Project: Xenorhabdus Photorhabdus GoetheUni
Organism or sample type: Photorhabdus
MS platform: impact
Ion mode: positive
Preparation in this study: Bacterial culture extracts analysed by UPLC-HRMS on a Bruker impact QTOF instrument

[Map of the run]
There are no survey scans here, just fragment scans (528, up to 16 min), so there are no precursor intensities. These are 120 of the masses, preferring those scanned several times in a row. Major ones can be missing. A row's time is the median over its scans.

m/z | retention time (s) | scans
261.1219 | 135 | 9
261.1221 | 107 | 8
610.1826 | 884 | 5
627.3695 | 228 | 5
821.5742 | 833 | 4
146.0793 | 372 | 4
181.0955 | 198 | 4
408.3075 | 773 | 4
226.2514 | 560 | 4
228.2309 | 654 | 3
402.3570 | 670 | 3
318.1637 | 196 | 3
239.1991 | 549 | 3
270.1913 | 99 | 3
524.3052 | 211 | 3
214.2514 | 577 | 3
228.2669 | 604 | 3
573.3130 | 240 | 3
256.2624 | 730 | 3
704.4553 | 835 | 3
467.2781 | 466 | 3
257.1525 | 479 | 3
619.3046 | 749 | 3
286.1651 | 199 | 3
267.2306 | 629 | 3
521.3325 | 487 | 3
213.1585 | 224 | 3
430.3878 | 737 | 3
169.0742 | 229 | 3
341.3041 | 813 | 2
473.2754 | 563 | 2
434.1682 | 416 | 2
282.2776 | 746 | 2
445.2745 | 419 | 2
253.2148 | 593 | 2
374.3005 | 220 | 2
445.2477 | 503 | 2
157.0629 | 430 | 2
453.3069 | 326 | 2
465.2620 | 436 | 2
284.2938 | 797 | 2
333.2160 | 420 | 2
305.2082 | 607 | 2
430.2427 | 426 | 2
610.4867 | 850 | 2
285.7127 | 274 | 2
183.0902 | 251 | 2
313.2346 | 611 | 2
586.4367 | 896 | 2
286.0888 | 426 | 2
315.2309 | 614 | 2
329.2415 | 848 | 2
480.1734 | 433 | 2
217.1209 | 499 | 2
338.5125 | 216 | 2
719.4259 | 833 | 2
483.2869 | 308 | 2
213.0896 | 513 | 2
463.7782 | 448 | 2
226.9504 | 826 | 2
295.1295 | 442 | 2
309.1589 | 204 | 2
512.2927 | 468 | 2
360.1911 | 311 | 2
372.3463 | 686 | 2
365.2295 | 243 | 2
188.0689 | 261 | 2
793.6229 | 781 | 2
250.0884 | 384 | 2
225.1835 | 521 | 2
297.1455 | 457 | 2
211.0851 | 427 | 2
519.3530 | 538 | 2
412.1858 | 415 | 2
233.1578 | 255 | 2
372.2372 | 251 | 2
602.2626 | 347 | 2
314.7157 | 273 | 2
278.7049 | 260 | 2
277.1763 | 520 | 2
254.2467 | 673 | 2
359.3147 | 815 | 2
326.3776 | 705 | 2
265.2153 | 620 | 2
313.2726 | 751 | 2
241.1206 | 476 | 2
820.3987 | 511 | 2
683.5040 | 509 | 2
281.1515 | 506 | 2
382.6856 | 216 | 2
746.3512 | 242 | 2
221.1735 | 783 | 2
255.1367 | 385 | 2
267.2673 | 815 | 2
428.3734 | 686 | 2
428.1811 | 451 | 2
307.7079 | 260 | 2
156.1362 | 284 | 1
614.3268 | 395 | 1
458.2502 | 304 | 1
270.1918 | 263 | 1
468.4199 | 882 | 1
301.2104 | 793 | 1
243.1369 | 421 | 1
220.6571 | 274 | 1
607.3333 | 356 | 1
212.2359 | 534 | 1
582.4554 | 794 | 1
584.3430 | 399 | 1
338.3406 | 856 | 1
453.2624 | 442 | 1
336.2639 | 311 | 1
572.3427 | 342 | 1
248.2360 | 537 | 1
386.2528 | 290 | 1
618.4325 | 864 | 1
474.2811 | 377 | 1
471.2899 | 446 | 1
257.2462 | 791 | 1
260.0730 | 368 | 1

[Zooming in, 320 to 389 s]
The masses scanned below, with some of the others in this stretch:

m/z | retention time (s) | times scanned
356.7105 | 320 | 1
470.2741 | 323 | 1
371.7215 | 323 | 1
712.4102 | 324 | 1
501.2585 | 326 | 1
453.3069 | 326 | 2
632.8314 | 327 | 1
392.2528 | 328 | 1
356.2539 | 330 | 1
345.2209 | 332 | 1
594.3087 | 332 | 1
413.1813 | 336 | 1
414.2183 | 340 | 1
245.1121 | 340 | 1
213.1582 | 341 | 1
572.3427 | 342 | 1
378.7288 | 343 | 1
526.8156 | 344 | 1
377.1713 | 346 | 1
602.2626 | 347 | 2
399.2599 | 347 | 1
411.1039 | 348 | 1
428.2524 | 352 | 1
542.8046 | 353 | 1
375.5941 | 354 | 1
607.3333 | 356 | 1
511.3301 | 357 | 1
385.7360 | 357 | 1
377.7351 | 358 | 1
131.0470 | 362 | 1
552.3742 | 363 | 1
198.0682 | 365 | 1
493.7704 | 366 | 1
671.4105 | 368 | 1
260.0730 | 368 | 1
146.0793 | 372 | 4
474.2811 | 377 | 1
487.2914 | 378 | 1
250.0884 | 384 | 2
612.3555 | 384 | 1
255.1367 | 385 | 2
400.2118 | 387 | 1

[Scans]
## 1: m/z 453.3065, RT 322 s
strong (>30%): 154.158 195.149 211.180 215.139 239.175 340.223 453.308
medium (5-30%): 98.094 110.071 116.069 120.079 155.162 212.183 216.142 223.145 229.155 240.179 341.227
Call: C23H41N4O5+; most likely C23H40N4O5 as [M+H]+. No structure assigned.
Peaks: 98.094 C6H12N+; 110.071 C5H8N3+; 116.069 C5H10NO2+; 120.079 C8H10N+; 154.158 C10H20N+; 195.149 C11H19N2O+; 211.180 C12H23N2O+; 223.145 C17H19+; 453.308 precursor

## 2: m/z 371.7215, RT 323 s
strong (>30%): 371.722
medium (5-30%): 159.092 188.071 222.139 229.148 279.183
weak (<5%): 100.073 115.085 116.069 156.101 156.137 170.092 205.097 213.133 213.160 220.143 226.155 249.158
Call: Low-mass fragments fit 116.069 C5H10NO2+, 115.085 C5H11N2O+. No formula scored well. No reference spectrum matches.

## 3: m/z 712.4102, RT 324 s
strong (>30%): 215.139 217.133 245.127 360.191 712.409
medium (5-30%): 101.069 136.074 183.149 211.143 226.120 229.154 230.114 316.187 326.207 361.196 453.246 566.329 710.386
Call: Low-mass fragments fit 101.069 C4H9N2O+. No formula scored well. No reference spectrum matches.

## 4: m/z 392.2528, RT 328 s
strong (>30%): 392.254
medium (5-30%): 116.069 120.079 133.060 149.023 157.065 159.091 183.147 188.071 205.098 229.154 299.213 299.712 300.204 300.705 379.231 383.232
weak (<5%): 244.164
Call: Low-mass fragments fit 116.069 C5H10NO2+. No formula scored well. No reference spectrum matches.

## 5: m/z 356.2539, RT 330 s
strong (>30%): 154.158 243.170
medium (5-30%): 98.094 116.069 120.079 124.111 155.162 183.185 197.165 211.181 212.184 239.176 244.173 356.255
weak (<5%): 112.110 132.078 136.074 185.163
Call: C18H34N3O4+; most likely C18H33N3O4 as [M+H]+. No structure assigned. Likely class: Carboxylic acids and derivatives. A better scan would help confirm this.
Peaks: 98.094 C6H12N+; 116.069 C5H10NO2+; 120.079 C8H10N+; 124.111 C8H14N+; 154.158 C10H20N+; 183.185 C11H23N2+; 185.163 C10H21N2O+; 197.165 C11H21N2O+; 211.181 C12H23N2O+; 356.255 precursor

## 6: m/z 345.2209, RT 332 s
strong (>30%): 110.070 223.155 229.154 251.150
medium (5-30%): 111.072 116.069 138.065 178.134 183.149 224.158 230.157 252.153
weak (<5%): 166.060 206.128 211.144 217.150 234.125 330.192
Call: Probably not a sample metabolite as such: magnesium adduct ion, MgC13H34N2O5Na+.

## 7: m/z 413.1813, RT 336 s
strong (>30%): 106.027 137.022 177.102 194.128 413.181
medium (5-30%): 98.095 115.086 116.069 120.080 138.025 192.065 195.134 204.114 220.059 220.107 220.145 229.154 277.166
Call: Low-mass fragments fit 116.069 C5H10NO2+, 115.086 C5H11N2O+, 98.095 C6H12N+. Candidate ion formulas, none certain: C21H25N4O5+ 0.12. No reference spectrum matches.

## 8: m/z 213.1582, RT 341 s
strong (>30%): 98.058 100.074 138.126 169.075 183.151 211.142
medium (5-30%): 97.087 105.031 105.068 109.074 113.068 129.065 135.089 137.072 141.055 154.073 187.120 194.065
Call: Precursor loses C2H5NO2 to 138.126. Candidate ion formulas, none certain: C11H21N2O2+ 0.24. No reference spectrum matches.

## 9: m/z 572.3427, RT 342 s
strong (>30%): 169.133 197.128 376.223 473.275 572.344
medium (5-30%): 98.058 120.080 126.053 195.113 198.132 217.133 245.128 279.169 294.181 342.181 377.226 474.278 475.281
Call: [M+H]+ of C30H45N5O6; a weak lead is CC(C)CC(NC(=O)C(Cc1ccccc1)NC(=O)C1CCCN1C(=O)C1CCCN1C(=O)C(N)C(C)C)C(=O)O or something close to it. Likely class: Polypeptides.
Peaks: 98.058 C5H8NO+; 120.080 C8H10N+; 126.053 C6H8NO2+; 169.133 C9H17N2O+; 195.113 C10H15N2O2+; 197.128 C10H17N2O2+; 217.133 C13H17N2O+; 342.181 C19H24N3O3+; 473.275 C25H37N4O5+ loss of C5H9NO; 572.344 precursor

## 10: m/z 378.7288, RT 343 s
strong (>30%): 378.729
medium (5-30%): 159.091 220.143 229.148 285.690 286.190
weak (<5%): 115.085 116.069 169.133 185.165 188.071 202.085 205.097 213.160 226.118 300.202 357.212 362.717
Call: Low-mass fragments fit 116.069 C5H10NO2+, 115.085 C5H11N2O+. No formula scored well. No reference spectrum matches.

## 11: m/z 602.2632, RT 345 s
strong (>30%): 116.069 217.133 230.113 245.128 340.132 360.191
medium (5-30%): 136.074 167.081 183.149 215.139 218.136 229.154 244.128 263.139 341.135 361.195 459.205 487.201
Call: C29H40N5O7S+; most likely C29H39N5O7S as [M+H]+. No structure assigned. Likely class: Polypeptides.
Ranked candidates for C29H39N5O7S [M+H]+: CSCCC(NC(=O)C1CCC(=O)N1)C(=O)N1CCCC1C(=O)NC(Cc1ccccc1)C(=O)N1CCCC1C(=O)O (in silico), p=0.21; other, p=0.79
Peaks: 116.069 C5H10NO2+; 136.074 C8H10NO+; 167.081 C8H11N2O2+; 183.149 C10H19N2O+; 229.154 C11H21N2O3+

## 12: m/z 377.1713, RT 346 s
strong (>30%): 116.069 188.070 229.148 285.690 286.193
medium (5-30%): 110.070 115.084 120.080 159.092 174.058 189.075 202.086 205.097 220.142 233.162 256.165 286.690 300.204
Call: Low-mass fragments fit 116.069 C5H10NO2+, 115.084 C5H11N2O+. No formula scored well. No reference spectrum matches.

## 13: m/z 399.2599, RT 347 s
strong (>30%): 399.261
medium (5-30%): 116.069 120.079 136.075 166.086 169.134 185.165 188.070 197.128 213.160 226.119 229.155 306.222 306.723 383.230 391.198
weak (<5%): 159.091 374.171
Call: Low-mass fragments fit 169.134 C9H17N2O+, 116.069 C5H10NO2+. No formula scored well. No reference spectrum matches.

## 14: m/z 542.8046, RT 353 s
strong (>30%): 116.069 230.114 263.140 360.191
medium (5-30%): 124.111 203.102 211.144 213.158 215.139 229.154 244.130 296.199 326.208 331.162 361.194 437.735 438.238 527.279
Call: Low-mass fragments fit 116.069 C5H10NO2+. No formula scored well. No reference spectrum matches.

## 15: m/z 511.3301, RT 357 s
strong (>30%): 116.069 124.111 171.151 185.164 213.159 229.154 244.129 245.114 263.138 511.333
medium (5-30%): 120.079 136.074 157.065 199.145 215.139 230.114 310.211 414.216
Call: Low-mass fragments fit 116.069 C5H10NO2+. No formula scored well. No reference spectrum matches.

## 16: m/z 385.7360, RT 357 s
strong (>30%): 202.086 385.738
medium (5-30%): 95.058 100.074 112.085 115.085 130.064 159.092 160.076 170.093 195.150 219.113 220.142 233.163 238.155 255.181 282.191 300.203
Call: Low-mass fragments fit 115.085 C5H11N2O+. No formula scored well. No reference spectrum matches.

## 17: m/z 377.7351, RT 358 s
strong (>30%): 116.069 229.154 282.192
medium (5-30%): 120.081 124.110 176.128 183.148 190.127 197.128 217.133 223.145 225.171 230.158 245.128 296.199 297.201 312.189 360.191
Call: Low-mass fragments fit 116.069 C5H10NO2+. No formula scored well. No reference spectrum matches.

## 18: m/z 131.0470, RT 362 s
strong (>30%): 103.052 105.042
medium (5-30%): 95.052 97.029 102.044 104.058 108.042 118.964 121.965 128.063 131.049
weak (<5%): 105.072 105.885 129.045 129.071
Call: Ion formula C9H7O+; adduct and structure open. A better scan would help confirm this.
Ranked candidates for C9H8O2 [M+H-H2O]+: Cinnamic acid, O=C(O)C=Cc1ccccc1, p=0.18; other, p=0.82
Peaks: 103.052 C8H7+ loss of CO

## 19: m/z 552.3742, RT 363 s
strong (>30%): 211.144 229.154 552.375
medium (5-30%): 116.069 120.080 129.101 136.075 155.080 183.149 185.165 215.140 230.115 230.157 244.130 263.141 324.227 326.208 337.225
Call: C28H50N5O6+; most likely C28H49N5O6 as [M+H]+. No structure assigned.
Ranked candidates for C28H49N5O6 [M+H]+: CC(C)CC(N)C(=O)N1CCCC1C(=O)NC(CC(C)C)C(=O)N1CCCC1C(=O)NC(CC(C)C)C(=O)O, p=0.11; CCC(C)C(N)C(=O)N1CCCC1C(=O)NC(C(=O)N1CCCC1C(=O)NC(C(=O)O)C(C)CC)C(C)CC (in silico), p=0.04; other, p=0.85
Peaks: 116.069 C5H10NO2+; 120.080 C8H10N+; 129.101 C6H13N2O+; 136.075 C8H10NO+; 155.080 C7H11N2O2+; 183.149 C10H19N2O+; 185.165 C10H21N2O+; 211.144 C11H19N2O2+; 215.140 C15H19O+; 230.115 C14H16NO2+; 244.130 C15H18NO2+; 263.141 C19H19O+; 324.227 C17H30N3O3+; 326.208 C16H28N3O4+; 552.375 precursor

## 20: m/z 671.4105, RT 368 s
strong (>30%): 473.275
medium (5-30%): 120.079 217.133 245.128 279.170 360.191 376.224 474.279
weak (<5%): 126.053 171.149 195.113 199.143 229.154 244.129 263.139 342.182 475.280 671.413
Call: [M+H]+ of C35H54N6O7; a weak lead is CC(C)CC(NC(=O)C(Cc1ccccc1)NC(=O)C1CCCN1C(=O)C1CCCN1C(=O)C(NC(=O)C(N)C(C)C)C(C)C)C(=O)O or something close to it. Likely class: Polypeptides.
Peaks: 120.079 C8H10N+; 217.133 C13H17N2O+; 473.275 C25H37N4O5+; 671.413 precursor

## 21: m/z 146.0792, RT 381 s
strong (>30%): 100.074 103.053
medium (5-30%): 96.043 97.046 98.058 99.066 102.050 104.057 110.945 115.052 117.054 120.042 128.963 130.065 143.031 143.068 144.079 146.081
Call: Tentative composition C6H12NO3+. A better scan would help confirm this. Much of the strong signal is not assigned to this ion.

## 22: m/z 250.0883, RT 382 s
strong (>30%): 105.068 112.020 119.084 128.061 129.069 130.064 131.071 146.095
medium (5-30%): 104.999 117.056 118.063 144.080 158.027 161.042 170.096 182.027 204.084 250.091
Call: C13H16NO2S+; most likely C13H15NO2S as [M+H]+. No structure assigned. A better scan would help confirm this.
Peaks: 104.999 C3H5O2S+; 105.068 C8H9+; 112.020 C5H6NS+; 118.063 C8H8N+; 119.084 C9H11+; 129.069 C10H9+; 130.064 C9H8N+; 144.080 C10H10N+; 146.095 C10H12N+; 158.027 C6H8NO2S+ loss of C7H8; 161.042 C10H9S+ loss of C3H7NO2; 182.027 C8H8NO2S+ loss of C5H8; 204.084 C12H14NS+ loss of CH2O2

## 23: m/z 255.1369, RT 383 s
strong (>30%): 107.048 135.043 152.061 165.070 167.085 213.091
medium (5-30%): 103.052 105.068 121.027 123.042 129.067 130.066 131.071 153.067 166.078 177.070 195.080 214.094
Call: Formula only (level 4): ion C17H19O2+; adduct uncertain.
Peaks: 103.052 C8H7+; 105.068 C8H9+; 107.048 C7H7O+; 121.027 C7H5O2+; 123.042 C7H7O2+; 129.067 C10H9+; 135.043 C8H7O2+; 165.070 C13H9+ loss of C4H10O2; 167.085 C13H11+ loss of C4H8O2; 177.070 C14H9+; 195.080 C14H11O+ loss of C3H8O; 213.091 C14H13O2+ loss of C3H6

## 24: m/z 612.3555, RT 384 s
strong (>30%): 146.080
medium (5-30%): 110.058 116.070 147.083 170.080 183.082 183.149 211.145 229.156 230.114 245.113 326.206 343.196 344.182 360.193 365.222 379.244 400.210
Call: Low-mass fragments fit 116.070 C5H10NO2+. No formula scored well. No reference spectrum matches.

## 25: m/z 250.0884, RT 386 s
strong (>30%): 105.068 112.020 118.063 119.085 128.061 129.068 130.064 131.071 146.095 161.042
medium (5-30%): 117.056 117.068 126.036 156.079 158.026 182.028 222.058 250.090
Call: C13H16NO2S+; most likely C13H15NO2S as [M+H]+. No structure assigned.
Peaks: 105.068 C8H9+; 112.020 C5H6NS+; 117.068 C9H9+; 118.063 C8H8N+; 119.085 C9H11+; 126.036 C6H8NS+; 129.068 C10H9+; 130.064 C9H8N+; 146.095 C10H12N+; 156.079 C11H10N+ loss of C2H6O2S; 158.026 C6H8NO2S+ loss of C7H8; 161.042 C10H9S+ loss of C3H7NO2; 222.058 C11H12NO2S+ loss of C2H4; 250.090 precursor

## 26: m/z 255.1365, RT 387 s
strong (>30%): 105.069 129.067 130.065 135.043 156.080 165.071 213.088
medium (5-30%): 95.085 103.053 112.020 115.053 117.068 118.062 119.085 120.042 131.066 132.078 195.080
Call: Precursor loses C3H6 to 213.088. No formula scored well. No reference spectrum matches.

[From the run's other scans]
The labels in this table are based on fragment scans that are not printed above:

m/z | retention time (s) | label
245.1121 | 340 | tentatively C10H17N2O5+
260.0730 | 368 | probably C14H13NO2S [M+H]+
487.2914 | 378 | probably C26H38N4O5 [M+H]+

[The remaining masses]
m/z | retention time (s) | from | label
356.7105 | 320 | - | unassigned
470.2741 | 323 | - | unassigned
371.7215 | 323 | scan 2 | unassigned
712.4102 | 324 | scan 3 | unassigned
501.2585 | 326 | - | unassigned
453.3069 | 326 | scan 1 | probably C23H40N4O5 [M+H]+
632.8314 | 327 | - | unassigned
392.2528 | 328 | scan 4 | unassigned
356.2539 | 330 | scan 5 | probably C18H33N3O4 [M+H]+
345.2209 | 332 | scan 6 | probably a magnesium adduct ion
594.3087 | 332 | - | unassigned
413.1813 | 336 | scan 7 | unassigned
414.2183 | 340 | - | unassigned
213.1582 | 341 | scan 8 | unassigned
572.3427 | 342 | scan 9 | tentatively CC(C)CC(NC(=O)C(Cc1ccccc1)NC(=O)C1CCCN1C(=O)C1CCCN1C(=O)C(N)C(C)C)C(=O)O or an isomer, C30H45N5O6 [M+H]+
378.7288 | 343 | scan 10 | unassigned
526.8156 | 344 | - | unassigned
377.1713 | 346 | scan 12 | unassigned
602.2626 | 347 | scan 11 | probably C29H39N5O7S [M+H]+
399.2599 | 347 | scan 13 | unassigned
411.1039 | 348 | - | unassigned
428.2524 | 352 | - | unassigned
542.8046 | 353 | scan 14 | unassigned
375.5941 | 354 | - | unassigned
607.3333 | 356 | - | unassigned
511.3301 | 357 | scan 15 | unassigned
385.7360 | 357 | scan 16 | unassigned
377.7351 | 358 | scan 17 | unassigned
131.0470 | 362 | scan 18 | probably C9H7O+
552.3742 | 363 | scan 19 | probably C28H49N5O6 [M+H]+
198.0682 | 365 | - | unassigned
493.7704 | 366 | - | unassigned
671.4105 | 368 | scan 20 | tentatively CC(C)CC(NC(=O)C(Cc1ccccc1)NC(=O)C1CCCN1C(=O)C1CCCN1C(=O)C(NC(=O)C(N)C(C)C)C(C)C)C(=O)O or an isomer, C35H54N6O7 [M+H]+
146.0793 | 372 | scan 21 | tentatively C6H12NO3+ (the spectrum may be mixed)
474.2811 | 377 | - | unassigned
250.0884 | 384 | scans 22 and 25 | probably C13H15NO2S [M+H]+
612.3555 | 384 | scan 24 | unassigned
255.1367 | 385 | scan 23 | C17H19O2+
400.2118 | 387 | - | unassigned